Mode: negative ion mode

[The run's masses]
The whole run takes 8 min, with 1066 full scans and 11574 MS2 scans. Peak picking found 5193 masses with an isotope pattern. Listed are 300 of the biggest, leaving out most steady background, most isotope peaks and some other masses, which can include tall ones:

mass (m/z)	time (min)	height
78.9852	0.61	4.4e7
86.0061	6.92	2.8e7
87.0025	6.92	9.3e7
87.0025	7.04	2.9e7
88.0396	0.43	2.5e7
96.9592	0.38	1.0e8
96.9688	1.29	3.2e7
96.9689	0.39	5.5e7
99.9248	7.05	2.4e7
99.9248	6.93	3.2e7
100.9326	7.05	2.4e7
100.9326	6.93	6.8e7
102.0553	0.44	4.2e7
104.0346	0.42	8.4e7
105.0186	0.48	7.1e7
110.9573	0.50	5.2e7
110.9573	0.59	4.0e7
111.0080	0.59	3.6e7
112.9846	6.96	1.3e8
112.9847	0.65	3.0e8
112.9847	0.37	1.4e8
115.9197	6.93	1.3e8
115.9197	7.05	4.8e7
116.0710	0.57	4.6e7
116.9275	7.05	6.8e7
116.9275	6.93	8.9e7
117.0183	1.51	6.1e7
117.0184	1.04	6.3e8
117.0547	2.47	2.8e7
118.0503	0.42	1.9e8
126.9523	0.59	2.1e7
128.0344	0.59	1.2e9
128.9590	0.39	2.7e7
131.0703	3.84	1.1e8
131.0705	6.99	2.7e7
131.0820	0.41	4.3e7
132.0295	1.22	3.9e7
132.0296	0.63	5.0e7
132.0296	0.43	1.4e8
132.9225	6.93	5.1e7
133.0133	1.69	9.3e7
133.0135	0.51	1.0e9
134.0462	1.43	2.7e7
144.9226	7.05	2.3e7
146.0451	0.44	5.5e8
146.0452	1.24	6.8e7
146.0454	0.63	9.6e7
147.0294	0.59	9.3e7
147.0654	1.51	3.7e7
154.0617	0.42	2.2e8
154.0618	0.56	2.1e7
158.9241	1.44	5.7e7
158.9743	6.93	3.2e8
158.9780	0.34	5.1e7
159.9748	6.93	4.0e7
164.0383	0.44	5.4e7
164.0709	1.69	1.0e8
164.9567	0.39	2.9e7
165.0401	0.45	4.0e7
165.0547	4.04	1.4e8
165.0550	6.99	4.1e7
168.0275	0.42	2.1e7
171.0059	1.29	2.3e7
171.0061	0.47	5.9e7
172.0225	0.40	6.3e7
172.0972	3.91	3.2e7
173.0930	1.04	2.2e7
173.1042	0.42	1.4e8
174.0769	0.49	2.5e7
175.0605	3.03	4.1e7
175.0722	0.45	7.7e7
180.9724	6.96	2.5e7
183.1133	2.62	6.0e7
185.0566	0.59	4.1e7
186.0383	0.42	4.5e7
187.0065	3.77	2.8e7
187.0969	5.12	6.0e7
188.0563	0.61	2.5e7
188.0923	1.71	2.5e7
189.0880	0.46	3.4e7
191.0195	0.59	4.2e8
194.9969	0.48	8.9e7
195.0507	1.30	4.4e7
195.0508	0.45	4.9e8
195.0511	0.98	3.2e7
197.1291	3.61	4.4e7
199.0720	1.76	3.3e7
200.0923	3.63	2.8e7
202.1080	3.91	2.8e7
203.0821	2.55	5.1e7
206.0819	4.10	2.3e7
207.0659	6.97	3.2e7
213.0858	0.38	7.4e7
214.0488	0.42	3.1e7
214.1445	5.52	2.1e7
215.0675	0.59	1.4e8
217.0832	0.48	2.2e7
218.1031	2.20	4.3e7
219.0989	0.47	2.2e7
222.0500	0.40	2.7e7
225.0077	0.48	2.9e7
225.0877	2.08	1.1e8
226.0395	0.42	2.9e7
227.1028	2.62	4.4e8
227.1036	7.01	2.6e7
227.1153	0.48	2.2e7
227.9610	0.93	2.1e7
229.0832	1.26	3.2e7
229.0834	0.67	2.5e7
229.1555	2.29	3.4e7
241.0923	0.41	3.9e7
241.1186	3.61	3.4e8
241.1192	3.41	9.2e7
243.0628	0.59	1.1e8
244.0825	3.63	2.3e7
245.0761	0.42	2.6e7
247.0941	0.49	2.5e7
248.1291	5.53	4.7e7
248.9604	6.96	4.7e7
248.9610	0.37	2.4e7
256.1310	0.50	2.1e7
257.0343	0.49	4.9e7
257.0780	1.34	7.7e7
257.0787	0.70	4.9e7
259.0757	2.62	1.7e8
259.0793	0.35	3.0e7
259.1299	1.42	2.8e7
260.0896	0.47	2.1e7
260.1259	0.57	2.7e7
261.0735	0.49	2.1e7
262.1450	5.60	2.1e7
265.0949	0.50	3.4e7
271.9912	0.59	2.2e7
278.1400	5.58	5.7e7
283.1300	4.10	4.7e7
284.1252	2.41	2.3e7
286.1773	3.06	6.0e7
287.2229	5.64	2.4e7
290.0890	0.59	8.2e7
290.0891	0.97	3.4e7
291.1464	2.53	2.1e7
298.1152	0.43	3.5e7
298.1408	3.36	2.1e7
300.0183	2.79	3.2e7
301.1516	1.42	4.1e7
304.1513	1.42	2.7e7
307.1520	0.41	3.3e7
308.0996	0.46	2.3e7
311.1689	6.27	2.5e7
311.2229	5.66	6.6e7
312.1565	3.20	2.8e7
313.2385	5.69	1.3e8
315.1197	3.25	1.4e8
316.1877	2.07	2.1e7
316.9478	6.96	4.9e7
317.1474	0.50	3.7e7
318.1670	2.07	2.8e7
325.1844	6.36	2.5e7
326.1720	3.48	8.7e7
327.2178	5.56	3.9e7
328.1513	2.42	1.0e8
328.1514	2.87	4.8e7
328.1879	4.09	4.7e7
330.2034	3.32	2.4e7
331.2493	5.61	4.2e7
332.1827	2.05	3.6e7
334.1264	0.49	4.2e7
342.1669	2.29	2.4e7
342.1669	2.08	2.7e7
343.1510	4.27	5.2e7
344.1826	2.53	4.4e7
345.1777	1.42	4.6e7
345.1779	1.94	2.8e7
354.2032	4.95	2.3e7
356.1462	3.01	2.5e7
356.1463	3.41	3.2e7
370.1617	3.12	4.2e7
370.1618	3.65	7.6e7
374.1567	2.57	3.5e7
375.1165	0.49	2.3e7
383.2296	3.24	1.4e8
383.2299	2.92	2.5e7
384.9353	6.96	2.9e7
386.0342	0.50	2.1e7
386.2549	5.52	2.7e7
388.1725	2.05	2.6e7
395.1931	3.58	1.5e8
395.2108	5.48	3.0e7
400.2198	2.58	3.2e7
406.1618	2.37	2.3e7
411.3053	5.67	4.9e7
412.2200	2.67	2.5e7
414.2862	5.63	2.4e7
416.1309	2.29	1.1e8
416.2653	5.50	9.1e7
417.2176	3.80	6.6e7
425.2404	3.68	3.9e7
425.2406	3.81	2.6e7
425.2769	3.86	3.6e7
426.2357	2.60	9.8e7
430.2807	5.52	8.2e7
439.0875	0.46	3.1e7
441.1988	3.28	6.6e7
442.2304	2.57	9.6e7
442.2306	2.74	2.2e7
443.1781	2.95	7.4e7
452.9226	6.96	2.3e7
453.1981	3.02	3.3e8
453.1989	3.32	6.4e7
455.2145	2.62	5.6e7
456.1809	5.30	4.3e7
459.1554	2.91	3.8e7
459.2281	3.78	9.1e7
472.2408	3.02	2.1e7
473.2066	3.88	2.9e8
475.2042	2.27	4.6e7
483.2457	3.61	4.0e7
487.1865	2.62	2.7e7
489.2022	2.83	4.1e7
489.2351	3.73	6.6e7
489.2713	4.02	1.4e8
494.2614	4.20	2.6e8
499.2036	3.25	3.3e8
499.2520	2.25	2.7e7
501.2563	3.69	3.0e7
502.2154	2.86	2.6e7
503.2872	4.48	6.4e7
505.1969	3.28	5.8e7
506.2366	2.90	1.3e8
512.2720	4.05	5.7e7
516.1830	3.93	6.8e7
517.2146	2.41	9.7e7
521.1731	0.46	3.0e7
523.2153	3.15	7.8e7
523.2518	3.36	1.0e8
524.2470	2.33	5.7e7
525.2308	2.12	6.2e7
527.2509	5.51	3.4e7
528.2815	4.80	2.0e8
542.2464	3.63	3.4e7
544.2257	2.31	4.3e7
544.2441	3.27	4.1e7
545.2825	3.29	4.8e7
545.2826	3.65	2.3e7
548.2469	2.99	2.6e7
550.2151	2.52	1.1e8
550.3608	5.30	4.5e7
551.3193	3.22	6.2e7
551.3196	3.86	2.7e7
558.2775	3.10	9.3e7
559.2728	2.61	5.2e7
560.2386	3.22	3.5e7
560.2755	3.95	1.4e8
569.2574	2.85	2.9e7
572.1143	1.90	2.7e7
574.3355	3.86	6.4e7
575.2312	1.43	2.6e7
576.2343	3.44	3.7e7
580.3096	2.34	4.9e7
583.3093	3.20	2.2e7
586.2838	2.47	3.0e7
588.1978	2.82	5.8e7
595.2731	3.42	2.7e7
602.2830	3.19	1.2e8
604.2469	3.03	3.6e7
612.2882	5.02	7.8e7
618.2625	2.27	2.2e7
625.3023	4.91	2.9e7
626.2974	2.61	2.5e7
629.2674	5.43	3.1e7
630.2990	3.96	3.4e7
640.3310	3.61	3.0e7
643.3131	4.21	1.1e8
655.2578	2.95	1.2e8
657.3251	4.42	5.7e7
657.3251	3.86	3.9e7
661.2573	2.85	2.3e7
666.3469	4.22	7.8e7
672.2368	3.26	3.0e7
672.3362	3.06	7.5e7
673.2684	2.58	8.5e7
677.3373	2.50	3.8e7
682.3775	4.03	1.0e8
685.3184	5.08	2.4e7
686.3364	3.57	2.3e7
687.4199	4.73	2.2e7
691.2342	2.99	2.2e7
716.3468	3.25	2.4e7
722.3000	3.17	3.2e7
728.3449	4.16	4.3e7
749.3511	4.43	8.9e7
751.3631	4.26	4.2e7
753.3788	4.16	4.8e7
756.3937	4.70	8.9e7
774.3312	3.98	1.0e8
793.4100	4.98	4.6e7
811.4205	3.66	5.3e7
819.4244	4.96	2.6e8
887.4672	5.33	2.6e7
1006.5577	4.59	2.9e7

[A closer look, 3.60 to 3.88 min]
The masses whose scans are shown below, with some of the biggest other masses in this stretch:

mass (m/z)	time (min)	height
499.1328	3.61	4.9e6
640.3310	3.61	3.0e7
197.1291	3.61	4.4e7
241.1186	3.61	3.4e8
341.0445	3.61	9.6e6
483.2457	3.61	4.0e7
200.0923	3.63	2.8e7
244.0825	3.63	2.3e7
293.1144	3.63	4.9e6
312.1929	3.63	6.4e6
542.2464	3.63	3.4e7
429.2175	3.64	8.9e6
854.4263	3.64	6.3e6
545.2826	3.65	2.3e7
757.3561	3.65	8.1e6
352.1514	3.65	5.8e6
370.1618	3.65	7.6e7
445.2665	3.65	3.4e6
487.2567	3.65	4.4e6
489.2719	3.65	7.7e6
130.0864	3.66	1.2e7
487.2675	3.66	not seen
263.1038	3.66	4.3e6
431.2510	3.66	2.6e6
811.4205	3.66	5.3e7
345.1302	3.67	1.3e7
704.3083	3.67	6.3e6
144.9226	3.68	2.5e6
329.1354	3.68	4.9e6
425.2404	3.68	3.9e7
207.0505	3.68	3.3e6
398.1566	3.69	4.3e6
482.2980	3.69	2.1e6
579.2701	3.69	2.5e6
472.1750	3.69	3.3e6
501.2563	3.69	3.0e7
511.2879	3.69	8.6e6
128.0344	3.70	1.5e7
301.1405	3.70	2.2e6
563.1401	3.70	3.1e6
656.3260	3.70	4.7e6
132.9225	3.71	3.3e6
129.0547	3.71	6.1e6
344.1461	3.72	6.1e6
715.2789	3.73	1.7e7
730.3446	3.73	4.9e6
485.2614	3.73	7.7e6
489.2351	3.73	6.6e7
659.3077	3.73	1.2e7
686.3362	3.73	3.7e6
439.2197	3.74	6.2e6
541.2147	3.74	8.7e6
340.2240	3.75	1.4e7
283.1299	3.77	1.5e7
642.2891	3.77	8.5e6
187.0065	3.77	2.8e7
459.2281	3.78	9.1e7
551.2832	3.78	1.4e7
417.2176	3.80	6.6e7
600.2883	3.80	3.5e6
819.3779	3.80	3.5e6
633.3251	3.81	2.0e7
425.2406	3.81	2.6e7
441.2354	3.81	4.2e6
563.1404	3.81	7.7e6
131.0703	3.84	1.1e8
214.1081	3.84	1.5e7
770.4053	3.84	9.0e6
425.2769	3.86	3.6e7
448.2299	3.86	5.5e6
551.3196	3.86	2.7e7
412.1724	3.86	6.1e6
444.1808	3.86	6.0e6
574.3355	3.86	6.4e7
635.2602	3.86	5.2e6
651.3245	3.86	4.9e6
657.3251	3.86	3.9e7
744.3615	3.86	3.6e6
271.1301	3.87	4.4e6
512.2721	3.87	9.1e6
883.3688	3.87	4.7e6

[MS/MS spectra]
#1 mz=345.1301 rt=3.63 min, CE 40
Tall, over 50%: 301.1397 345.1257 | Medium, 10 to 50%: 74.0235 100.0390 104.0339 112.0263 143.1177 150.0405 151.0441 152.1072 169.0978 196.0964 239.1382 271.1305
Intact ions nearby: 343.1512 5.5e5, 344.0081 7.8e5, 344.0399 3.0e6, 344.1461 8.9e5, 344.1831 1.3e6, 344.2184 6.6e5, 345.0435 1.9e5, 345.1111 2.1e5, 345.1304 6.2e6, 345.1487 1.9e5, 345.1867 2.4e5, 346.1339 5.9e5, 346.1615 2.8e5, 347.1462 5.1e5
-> Losses from the precursor: CO2 to 301.1397, C6H8O6 to 169.0978. Small ions: 104.0339 C3H6NO3-, 74.0235 C2H4NO2-. Commonly read as 74.0235 (glycinate), though other structures fit.

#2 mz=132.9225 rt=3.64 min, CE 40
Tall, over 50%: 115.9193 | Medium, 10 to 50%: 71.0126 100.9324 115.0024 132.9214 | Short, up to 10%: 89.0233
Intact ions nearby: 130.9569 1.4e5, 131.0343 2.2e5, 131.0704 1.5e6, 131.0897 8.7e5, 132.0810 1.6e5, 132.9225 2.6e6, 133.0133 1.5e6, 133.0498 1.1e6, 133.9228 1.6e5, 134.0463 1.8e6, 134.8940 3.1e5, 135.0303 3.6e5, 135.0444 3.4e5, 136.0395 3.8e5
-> Unknown.

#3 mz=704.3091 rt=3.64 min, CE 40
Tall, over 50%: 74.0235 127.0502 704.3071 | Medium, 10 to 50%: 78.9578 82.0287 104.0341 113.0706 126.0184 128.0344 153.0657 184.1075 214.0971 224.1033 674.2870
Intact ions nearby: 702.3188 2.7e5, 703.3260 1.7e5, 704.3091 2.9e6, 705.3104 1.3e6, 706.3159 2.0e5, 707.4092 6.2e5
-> Small ions: 128.0344 C5H6NO3-, 126.0184 C5H4NO3-, 104.0341 C3H6NO3-, 74.0235 C2H4NO2-. Commonly read as 74.0235 (glycinate), though other structures fit.

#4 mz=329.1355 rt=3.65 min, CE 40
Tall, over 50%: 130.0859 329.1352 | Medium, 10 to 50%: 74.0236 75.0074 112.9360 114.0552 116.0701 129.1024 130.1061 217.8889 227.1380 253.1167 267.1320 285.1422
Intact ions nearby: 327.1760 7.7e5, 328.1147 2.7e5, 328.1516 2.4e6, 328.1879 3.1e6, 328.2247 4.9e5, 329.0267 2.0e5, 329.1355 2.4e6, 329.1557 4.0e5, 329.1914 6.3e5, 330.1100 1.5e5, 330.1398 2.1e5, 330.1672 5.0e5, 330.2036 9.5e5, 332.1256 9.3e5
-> Ion formula probably C14H21N2O7-. A better scan would help confirm this. (p = 0.82).
Peak formulas, by exact mass:
- m/z 74.0236 C2H4NO2-
- m/z 75.0074 C2H3O3-
- m/z 114.0552 C5H8NO2-
- m/z 116.0701 C5H10NO2-
- m/z 129.1024 C6H13N2O-
- m/z 130.0859 C6H12NO2-
- m/z 227.1380 C11H19N2O3-
- m/z 253.1167 C12H17N2O4-
- m/z 267.1320 C13H19N2O4-
- m/z 285.1422 C13H21N2O5-
- m/z 329.1352 C14H21N2O7- precursor

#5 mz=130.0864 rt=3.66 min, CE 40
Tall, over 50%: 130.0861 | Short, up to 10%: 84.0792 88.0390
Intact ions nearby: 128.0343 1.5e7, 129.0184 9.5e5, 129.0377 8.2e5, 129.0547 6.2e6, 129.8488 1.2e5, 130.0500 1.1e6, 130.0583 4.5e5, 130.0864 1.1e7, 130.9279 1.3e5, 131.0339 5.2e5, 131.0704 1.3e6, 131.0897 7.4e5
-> Composition C6H12NO2-; not identified further. May be an in-source fragment. (p = 1.00).
Peak formulas, by exact mass:
- m/z 88.0390 C3H6NO2-
- m/z 130.0861 C6H12NO2- precursor

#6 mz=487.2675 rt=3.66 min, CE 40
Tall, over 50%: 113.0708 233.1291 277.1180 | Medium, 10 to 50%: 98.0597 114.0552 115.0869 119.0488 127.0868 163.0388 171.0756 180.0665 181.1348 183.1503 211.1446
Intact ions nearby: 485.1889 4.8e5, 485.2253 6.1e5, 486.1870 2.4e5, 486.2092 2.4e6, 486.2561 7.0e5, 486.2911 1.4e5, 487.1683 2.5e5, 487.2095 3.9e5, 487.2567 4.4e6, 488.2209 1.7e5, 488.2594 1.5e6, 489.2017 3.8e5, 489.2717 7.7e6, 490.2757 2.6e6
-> Small ions: 115.0869 C5H11N2O-, 114.0552 C5H8NO2-, 113.0708 C5H9N2O-.

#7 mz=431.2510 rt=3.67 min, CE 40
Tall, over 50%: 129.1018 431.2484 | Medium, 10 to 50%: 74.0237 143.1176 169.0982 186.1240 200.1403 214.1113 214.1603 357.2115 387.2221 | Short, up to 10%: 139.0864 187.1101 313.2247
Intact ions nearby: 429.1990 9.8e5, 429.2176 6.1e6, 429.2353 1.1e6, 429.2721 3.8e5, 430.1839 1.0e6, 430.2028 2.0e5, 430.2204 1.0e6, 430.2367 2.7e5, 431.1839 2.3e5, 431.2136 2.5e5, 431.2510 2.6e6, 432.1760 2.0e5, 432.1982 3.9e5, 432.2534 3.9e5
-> Small ions: 74.0237 C2H4NO2-. Commonly read as 74.0237 (glycinate), though other structures fit.

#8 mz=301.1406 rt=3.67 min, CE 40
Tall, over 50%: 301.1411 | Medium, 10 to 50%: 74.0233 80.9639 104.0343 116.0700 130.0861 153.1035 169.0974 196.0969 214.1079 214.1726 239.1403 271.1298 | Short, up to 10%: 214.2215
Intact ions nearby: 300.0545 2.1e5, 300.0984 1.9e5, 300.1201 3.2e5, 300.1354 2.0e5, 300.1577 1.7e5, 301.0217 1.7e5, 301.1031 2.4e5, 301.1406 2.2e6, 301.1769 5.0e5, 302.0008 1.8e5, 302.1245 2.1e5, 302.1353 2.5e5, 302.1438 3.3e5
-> Losses from the precursor: CH2O to 271.1298, C5H8O4 to 169.0974. Small ions: 116.0700 C5H10NO2-, 104.0343 C3H6NO3-, 74.0233 C2H4NO2-. Commonly read as 74.0233 (glycinate), though other structures fit.

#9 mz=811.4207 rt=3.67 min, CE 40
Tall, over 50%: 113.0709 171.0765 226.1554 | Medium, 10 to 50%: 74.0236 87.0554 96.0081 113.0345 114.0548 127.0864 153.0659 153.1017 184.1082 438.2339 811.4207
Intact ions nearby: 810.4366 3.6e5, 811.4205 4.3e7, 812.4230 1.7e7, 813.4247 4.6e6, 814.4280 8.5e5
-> Small ions: 114.0548 C5H8NO2-, 113.0709 C5H9N2O-, 96.0081 C4H2NO2-, 87.0554 C3H7N2O-, 74.0236 C2H4NO2-. Commonly read as 74.0236 (glycinate), though other structures fit.

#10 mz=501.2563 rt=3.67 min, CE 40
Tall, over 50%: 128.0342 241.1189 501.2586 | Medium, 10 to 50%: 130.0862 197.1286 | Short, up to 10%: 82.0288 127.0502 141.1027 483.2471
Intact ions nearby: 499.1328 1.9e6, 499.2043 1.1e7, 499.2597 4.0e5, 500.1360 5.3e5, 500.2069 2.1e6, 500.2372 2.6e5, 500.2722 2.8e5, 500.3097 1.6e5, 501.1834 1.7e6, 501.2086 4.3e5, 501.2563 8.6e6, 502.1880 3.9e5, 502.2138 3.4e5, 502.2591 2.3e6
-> Small ions: 128.0342 C5H6NO3-, 82.0288 C4H4NO-. Formula candidates: C22H37N4O9-, score 0.13; C27H37N2O7-, score 0.13.

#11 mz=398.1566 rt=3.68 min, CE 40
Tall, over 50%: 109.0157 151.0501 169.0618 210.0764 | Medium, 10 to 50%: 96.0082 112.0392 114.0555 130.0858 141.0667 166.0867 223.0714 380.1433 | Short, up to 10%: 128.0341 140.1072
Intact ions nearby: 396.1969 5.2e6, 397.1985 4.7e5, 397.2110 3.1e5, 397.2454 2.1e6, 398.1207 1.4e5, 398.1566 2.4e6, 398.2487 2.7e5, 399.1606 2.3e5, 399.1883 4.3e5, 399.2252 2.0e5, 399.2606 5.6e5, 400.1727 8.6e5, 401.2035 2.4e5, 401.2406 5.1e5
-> Losses from the precursor: H2O to 380.1433. Formula candidates: C17H24N3O8-, score 0.81. Under C17H24N3O8-: fragment formulas: 380.1433 C17H22N3O7-, 223.0714 C10H11N2O4-, 210.0764 C10H12NO4-, 169.0618 C7H9N2O3-, 166.0867 C9H12NO2-, 151.0501 C7H7N2O2-, 141.0667 C6H9N2O2-, 140.1072 C8H14NO-, 130.0858 C6H12NO2-, 128.0341 C5H6NO3-, 114.0555 C5H8NO2-, 112.0392 C5H6NO2-, 96.0082 C4H2NO2-.

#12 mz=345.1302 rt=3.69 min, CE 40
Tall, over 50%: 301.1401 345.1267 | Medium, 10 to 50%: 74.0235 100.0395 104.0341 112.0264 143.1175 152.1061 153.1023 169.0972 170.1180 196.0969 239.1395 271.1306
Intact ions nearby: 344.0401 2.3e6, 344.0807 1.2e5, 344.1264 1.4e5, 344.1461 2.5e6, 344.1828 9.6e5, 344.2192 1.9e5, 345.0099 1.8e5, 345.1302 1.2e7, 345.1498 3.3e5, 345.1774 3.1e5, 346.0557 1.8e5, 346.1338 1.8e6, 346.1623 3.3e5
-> Losses from the precursor: CO2 to 301.1401, C6H8O6 to 169.0972. Formula candidates: C14H21N2O8-, score 0.63; C15H25N2O3S2-, score 0.15. The first would be C14H22N2O8 as [M-H]-. Under C14H21N2O8-: assigned product ions: 301.1401 C13H21N2O6-, 239.1395 C12H19N2O3-, 196.0969 C10H14NO3-, 170.1180 C9H16NO2-, 169.0972 C8H13N2O2-, 153.1023 C8H13N2O-, 152.1061 C9H14NO-, 143.1175 C7H15N2O-, 104.0341 C3H6NO3-, 100.0395 C4H6NO2-, 74.0235 C2H4NO2-.

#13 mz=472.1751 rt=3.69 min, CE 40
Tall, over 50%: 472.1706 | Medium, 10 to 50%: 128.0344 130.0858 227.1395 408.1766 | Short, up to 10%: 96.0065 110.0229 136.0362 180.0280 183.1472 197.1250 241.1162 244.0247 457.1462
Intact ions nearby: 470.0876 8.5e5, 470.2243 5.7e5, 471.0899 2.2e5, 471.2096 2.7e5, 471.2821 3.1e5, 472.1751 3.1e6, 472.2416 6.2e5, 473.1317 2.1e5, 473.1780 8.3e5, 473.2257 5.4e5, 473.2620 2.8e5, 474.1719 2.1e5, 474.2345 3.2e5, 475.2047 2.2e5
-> Small ions: 128.0344 C5H6NO3-. Formula candidates: C20H30N3O8S-, score 0.12.

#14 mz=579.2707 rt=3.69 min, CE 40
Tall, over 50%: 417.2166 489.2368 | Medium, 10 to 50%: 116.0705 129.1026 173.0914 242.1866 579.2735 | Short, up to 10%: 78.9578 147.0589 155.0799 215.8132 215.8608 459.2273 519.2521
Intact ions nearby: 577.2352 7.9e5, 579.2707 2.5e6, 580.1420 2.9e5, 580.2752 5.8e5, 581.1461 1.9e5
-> Losses from the precursor: C6H10O5 to 417.2166. Small ions: 116.0705 C5H10NO2-.

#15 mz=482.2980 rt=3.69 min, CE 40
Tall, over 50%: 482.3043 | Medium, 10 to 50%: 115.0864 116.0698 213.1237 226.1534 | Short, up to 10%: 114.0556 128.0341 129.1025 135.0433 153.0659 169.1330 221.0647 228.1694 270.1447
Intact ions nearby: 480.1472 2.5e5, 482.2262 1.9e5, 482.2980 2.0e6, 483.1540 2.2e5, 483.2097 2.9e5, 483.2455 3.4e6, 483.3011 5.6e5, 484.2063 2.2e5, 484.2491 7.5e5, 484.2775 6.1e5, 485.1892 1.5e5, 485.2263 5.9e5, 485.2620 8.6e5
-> Small ions: 128.0341 C5H6NO3-, 116.0698 C5H10NO2-, 115.0864 C5H11N2O-, 114.0556 C5H8NO2-. Formula candidates: C23H40N5O6-, score 0.25.

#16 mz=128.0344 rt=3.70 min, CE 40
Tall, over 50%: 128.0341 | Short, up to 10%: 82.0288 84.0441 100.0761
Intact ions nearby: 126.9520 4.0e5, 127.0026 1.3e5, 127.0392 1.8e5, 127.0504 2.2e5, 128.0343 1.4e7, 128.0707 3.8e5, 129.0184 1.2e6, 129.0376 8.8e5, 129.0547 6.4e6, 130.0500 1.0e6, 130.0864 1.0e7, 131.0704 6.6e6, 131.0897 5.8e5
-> Composition C5H6NO3-; not identified further. May be an in-source fragment. (p = 0.97).
Peak formulas, by exact mass:
- m/z 82.0288 C4H4NO-
- m/z 84.0441 C4H6NO-
- m/z 128.0341 C5H6NO3- precursor

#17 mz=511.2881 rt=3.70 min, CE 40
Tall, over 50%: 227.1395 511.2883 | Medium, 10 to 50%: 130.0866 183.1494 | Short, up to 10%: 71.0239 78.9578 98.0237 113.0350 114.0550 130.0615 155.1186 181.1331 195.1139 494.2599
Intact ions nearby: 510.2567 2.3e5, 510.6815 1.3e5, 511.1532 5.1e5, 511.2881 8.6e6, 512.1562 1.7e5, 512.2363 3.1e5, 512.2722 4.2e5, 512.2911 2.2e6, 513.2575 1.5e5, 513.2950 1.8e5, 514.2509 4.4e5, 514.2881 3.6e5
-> Ion formula probably C23H39N6O7-. (p = 0.55).
Peak formulas, by exact mass:
- m/z 71.0239 C2H3N2O-
- m/z 98.0237 C4H4NO2-
- m/z 113.0350 C4H5N2O2-
- m/z 114.0550 C5H8NO2-
- m/z 130.0615 C4H8N3O2-
- m/z 130.0866 C6H12NO2-
- m/z 155.1186 C8H15N2O-
- m/z 181.1331 C10H17N2O-
- m/z 183.1494 C10H19N2O-
- m/z 195.1139 C10H15N2O2-
- m/z 227.1395 C11H19N2O3-
- m/z 494.2599 C23H36N5O7-
- m/z 511.2883 C23H39N6O7- precursor

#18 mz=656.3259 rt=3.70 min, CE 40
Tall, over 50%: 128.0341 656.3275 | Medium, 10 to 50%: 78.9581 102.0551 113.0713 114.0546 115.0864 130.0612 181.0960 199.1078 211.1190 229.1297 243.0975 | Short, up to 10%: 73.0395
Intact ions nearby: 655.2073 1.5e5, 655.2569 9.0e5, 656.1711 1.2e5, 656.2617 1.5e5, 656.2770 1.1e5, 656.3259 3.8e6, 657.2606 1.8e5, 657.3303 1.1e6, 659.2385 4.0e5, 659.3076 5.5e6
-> Small ions: 128.0341 C5H6NO3-, 115.0864 C5H11N2O-, 113.0713 C5H9N2O-, 102.0551 C4H8NO2-, 73.0395 C2H5N2O-.

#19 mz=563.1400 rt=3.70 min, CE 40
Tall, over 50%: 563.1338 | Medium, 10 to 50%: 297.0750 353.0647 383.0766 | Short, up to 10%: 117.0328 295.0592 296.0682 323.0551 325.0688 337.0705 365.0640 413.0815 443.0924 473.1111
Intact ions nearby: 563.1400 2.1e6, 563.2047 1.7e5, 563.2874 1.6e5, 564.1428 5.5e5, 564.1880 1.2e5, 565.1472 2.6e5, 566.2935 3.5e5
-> C26H27O14-; most likely C26H28O14 as [M-H]-. No structure assigned. (p = 0.98).
Peak formulas, by exact mass:
- m/z 117.0328 C8H5O-
- m/z 295.0592 C17H11O5-
- m/z 297.0750 C17H13O5-
- m/z 323.0551 C18H11O6-
- m/z 325.0688 C18H13O6-
- m/z 337.0705 C19H13O6-
- m/z 353.0647 C19H13O7-
- m/z 365.0640 C20H13O7-
- m/z 383.0766 C20H15O8-
- m/z 413.0815 C21H17O9-
- m/z 443.0924 C22H19O10-
- m/z 563.1338 C26H27O14- precursor
Ranked candidates for C26H28O14 [M-H]-:
- Schaftoside, O=c1cc(-c2ccc(O)cc2)oc2c(C3OCC(O)C(O)C3O)c(O)c(C3OC(CO)C(O)C(O)C3O)c(O)c12, p=0.14
- Isoschaftoside, O=c1cc(-c2ccc(O)cc2)oc2c(C3OC(CO)C(O)C(O)C3O)c(O)c(C3OCC(O)C(O)C3O)c(O)c12, p=0.11
- Apigenin 6-C-glucoside 8-C-arabinoside, O=c1cc(-c2ccc(O)cc2)oc2c(C3OC(CO)C(O)C3O)c(O)c(C3OC(CO)C(O)C(O)C3O)c(O)c12, p=0.05
- O=c1cc(-c2ccc(O)cc2)oc2c(C3OC(CO)C(O)C(O)C3O)c(O)c(C3OC(CO)C(O)C3O)c(O)c12, p=0.03
- not listed, p=0.67

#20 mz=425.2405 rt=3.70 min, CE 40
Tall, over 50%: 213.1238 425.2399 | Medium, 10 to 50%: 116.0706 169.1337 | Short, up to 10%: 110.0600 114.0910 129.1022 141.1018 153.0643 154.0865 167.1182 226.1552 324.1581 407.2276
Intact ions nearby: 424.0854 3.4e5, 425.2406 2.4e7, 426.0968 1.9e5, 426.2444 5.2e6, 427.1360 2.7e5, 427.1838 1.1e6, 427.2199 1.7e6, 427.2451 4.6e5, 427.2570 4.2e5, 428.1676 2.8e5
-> C20H33N4O6-; most likely C20H34N4O6 as [M-H]-. No structure assigned. (p = 0.97).
Peak formulas, by exact mass:
- m/z 110.0600 C6H8NO-
- m/z 114.0910 C6H12NO-
- m/z 116.0706 C5H10NO2-
- m/z 129.1022 C6H13N2O-
- m/z 141.1018 C7H13N2O-
- m/z 153.0643 C7H9N2O2-
- m/z 154.0865 C8H12NO2-
- m/z 167.1182 C9H15N2O-
- m/z 169.1337 C9H17N2O-
- m/z 213.1238 C10H17N2O3-
- m/z 226.1552 C11H20N3O2-
- m/z 407.2276 C20H31N4O5-
- m/z 425.2399 C20H33N4O6- precursor

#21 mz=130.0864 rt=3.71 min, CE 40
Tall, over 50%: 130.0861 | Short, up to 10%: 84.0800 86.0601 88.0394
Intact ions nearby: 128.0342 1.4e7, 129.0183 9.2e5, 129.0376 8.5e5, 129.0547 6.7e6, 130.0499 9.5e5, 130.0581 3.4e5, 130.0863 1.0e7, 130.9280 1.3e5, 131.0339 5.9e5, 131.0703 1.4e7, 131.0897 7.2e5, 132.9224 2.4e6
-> Composition C6H12NO2-; not identified further. (p = 1.00). Likely class: Carboxylic acids and derivatives.
Peak formulas, by exact mass:
- m/z 84.0800 C5H10N-
- m/z 86.0601 C4H8NO-
- m/z 88.0394 C3H6NO2-
- m/z 130.0861 C6H12NO2- precursor

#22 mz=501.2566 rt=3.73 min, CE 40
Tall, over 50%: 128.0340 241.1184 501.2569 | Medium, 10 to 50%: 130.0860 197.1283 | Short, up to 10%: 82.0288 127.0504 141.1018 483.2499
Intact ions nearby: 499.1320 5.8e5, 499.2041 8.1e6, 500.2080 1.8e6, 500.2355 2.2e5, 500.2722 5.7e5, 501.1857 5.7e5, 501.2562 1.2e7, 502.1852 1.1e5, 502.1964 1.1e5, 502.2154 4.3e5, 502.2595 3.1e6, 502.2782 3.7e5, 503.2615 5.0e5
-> C22H37N4O9-; most likely C22H38N4O9 as [M-H]-. No structure assigned. (p = 0.93).
Peak formulas, by exact mass:
- m/z 82.0288 C4H4NO-
- m/z 127.0504 C5H7N2O2-
- m/z 128.0340 C5H6NO3-
- m/z 130.0860 C6H12NO2-
- m/z 141.1018 C7H13N2O-
- m/z 197.1283 C10H17N2O2-
- m/z 241.1184 C11H17N2O4-
- m/z 501.2569 C22H37N4O9- precursor

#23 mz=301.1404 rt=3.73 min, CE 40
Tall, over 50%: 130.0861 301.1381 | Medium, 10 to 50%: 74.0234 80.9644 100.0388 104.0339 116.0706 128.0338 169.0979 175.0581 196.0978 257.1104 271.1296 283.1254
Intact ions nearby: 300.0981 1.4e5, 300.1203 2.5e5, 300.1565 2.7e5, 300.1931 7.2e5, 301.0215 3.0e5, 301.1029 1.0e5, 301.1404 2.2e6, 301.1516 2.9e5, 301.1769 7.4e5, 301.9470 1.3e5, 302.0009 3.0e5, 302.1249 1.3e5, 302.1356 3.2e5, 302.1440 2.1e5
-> Composition C13H21N2O6-; not identified further. (p = 0.97).
Peak formulas, by exact mass:
- m/z 74.0234 C2H4NO2-
- m/z 100.0388 C4H6NO2-
- m/z 104.0339 C3H6NO3-
- m/z 116.0706 C5H10NO2-
- m/z 128.0338 C5H6NO3-
- m/z 130.0861 C6H12NO2-
- m/z 169.0979 C8H13N2O2-
- m/z 196.0978 C10H14NO3-
- m/z 257.1104 C11H17N2O5-
- m/z 271.1296 C12H19N2O5-
- m/z 283.1254 C13H19N2O5-
- m/z 301.1381 C13H21N2O6- precursor

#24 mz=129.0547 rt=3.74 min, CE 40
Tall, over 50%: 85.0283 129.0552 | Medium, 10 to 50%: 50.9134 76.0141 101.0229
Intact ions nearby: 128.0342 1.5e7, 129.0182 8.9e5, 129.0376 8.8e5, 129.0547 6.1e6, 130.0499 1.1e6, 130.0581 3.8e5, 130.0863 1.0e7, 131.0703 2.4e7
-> Composition C6H9O3-; not identified further. (p = 0.92).
Peak formulas, by exact mass:
- m/z 85.0283 C4H5O2-
- m/z 101.0229 C4H5O3-
- m/z 129.0552 C6H9O3- precursor

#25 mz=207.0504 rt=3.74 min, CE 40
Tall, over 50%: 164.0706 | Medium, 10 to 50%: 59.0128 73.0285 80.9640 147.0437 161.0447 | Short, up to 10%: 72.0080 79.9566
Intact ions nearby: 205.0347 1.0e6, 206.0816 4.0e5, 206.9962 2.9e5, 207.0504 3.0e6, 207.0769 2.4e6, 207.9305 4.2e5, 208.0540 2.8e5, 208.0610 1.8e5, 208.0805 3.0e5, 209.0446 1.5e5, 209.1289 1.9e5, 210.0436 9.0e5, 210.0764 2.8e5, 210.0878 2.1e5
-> Composition C7H11O7-; not identified further. Much of the strong signal is not assigned to this ion.

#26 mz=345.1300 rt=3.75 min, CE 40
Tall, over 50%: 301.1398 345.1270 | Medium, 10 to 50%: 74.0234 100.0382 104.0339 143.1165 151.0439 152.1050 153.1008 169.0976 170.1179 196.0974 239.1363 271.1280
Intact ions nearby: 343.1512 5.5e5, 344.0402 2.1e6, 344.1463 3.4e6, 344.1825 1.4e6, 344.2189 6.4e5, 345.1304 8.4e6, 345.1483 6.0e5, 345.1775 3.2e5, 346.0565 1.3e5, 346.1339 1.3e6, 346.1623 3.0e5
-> Ion formula probably C14H21N2O8-. The call may need more than this one scan. (p = 0.73).
Peak formulas, by exact mass:
- m/z 74.0234 C2H4NO2-
- m/z 100.0382 C4H6NO2-
- m/z 104.0339 C3H6NO3-
- m/z 143.1165 C7H15N2O-
- m/z 153.1008 C8H13N2O-
- m/z 169.0976 C8H13N2O2-
- m/z 170.1179 C9H16NO2-
- m/z 196.0974 C10H14NO3-
- m/z 239.1363 C12H19N2O3-
- m/z 271.1280 C12H19N2O5-
- m/z 301.1398 C13H21N2O6-
- m/z 345.1270 C14H21N2O8- precursor
Ranked candidates for C14H22N2O8 [M-H]-:
- Mytilin B, COC1=C(NCC(=O)O)CC(O)(CO)CC1=NC(C(=O)O)C(C)O, p=0.18
- CC(O)C(NC(=O)C1CCCN1C(CCC(=O)O)C(=O)O)C(=O)O (in silico), p=0.06
- not listed, p=0.76

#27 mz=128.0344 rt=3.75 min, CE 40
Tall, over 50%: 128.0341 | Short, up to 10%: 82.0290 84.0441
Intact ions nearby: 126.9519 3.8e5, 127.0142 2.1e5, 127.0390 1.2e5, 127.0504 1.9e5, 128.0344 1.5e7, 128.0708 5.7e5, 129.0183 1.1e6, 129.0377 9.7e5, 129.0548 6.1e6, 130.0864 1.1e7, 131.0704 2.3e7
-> Composition C5H6NO3-; not identified further. (p = 1.00). Likely class: Carboxylic acids and derivatives. May be an in-source fragment.
Peak formulas, by exact mass:
- m/z 82.0290 C4H4NO-
- m/z 84.0441 C4H6NO-
- m/z 128.0341 C5H6NO3- precursor

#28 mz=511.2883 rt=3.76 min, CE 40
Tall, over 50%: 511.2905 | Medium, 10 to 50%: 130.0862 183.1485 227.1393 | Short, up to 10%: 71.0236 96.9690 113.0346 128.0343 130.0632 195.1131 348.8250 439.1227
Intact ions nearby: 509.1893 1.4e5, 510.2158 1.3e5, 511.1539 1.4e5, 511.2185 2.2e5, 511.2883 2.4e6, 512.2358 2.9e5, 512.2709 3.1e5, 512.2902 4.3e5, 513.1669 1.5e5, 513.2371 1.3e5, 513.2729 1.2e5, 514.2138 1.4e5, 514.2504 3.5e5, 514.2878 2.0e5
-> Small ions: 128.0343 C5H6NO3-, 71.0236 C2H3N2O-. Formula candidates: C22H43N2O11-, score 0.20; C23H39N6O7-, score 0.11.

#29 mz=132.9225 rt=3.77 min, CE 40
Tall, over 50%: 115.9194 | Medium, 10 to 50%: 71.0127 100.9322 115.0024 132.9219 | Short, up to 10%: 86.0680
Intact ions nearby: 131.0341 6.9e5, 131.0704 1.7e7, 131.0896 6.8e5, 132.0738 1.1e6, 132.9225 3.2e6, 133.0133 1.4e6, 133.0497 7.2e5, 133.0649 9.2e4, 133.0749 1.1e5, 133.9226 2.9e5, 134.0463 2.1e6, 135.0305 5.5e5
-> No annotation.

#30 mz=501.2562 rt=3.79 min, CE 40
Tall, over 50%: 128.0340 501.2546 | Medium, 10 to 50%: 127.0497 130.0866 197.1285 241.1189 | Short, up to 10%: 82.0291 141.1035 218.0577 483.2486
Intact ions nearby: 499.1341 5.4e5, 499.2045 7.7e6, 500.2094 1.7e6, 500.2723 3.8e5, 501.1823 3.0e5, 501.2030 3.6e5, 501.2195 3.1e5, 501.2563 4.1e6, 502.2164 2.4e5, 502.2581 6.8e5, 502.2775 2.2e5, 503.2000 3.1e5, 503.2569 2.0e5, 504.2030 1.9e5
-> Composition C22H37N4O9-; not identified further. (p = 0.94).
Peak formulas, by exact mass:
- m/z 82.0291 C4H4NO-
- m/z 127.0497 C5H7N2O2-
- m/z 128.0340 C5H6NO3-
- m/z 130.0866 C6H12NO2-
- m/z 197.1285 C10H17N2O2-
- m/z 241.1189 C11H17N2O4-
- m/z 501.2546 C22H37N4O9- precursor

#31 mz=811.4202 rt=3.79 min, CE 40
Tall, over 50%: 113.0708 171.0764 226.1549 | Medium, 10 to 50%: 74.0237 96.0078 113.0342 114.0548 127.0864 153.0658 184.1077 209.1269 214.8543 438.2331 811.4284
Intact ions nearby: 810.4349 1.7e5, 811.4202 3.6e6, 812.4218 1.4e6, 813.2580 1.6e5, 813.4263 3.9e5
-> Small ions: 114.0548 C5H8NO2-, 113.0708 C5H9N2O-, 113.0342 C4H5N2O2-, 74.0237 C2H4NO2-. Commonly read as 74.0237 (glycinate), though other structures fit.

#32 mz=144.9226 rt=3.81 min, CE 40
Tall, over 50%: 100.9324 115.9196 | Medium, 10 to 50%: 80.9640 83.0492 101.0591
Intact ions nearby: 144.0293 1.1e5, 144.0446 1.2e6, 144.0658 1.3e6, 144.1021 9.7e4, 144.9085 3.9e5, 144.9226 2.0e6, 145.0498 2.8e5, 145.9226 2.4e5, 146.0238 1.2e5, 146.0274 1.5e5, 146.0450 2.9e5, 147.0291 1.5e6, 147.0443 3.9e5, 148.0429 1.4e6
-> Likely inorganic or metal-containing ion. (p = 0.80)

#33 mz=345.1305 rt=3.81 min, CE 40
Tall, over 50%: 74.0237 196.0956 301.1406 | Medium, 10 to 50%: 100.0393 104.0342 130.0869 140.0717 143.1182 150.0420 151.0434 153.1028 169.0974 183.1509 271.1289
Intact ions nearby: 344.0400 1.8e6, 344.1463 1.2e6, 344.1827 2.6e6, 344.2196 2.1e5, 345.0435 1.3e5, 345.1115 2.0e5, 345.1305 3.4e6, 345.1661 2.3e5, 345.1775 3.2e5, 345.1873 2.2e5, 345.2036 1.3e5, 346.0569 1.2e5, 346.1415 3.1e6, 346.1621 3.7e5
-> Losses from the precursor: CO2 to 301.1406, C2H2O3 to 271.1289, C6H8O6 to 169.0974. Small ions: 153.1028 C8H13N2O-, 140.0717 C7H10NO2-, 130.0869 C6H12NO2-, 104.0342 C3H6NO3-, 100.0393 C4H6NO2-, 74.0237 C2H4NO2-. Commonly read as 74.0237 (glycinate), though other structures fit. Formula candidates: C15H17N6O4-, score 0.14.

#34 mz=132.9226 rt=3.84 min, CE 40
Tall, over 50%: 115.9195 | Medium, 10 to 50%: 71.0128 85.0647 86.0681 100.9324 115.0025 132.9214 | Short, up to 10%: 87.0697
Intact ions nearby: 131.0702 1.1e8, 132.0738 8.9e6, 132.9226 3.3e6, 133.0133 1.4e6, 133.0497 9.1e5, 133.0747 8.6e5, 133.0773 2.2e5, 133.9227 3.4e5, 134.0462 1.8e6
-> Unassigned. The spectrum may be mixed.

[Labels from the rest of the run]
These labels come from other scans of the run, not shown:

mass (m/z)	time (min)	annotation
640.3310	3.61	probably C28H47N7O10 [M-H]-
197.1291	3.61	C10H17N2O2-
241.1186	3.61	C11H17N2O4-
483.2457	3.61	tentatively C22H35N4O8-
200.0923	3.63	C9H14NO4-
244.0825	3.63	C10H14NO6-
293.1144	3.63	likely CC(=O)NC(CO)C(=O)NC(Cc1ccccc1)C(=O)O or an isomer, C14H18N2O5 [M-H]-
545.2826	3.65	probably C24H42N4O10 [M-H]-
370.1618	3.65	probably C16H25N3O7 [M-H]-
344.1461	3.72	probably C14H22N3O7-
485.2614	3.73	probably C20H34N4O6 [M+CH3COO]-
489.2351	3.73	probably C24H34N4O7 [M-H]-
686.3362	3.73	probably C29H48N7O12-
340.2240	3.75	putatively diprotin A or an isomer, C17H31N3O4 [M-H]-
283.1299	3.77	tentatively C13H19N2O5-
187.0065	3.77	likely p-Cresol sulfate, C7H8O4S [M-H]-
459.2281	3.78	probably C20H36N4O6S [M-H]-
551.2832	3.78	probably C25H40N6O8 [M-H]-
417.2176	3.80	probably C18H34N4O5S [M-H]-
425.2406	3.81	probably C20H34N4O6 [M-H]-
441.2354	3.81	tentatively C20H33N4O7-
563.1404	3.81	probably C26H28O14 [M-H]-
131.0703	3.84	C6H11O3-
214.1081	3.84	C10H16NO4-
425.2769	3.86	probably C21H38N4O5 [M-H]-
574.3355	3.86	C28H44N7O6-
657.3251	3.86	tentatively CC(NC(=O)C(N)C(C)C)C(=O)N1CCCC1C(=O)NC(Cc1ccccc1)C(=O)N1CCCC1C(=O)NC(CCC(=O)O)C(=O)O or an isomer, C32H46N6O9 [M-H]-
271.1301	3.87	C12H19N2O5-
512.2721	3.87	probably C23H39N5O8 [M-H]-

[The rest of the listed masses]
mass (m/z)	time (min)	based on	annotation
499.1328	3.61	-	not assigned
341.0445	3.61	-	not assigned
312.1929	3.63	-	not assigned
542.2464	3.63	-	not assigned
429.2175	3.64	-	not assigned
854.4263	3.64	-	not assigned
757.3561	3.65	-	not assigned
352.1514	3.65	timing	probably [M-H-H2O]- of the molecule that gives 370.1618 (C16H25N3O7)
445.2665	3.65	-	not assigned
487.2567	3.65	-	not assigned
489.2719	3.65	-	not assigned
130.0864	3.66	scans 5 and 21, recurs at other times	C6H12NO2- (perhaps background, or a peak's tail)
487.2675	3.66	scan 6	not assigned
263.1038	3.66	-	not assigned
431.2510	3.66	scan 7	not assigned
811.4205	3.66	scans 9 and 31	not assigned
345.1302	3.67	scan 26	tentatively C14H21N2O8-
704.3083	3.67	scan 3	not assigned
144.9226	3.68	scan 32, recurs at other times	probably an inorganic or metal-containing ion (perhaps background, or a peak's tail)
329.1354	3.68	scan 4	tentatively C14H21N2O7-
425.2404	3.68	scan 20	probably C20H34N4O6 [M-H]-
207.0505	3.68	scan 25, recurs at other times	probably C7H11O7- (the spectrum may be mixed) (perhaps background, or a peak's tail)
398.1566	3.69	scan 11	not assigned
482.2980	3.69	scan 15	not assigned
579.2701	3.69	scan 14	not assigned
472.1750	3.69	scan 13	not assigned
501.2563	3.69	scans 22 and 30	probably C22H38N4O9 [M-H]-
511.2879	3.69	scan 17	tentatively C23H39N6O7-
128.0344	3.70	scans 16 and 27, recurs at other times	C5H6NO3- (perhaps background, or a peak's tail)
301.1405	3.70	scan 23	C13H21N2O6-
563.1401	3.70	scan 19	probably C26H28O14 [M-H]-
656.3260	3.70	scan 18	not assigned
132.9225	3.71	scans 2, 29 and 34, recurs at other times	not assigned (perhaps background, or a peak's tail)
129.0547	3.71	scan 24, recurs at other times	C6H9O3- (perhaps background, or a peak's tail)
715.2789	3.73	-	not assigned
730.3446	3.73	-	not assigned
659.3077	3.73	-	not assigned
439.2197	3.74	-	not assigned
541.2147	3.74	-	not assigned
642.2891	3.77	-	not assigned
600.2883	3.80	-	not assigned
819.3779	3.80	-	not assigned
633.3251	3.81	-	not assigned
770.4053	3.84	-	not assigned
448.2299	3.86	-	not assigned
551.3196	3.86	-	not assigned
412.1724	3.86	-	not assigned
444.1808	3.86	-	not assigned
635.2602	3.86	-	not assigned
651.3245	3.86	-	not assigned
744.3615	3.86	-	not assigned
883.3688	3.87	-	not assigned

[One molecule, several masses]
- At 3.65 min, 2 masses probably come from one molecule, C16H25N3O7: 370.1618 [M-H]- and 352.1514 [M-H-H2O]-.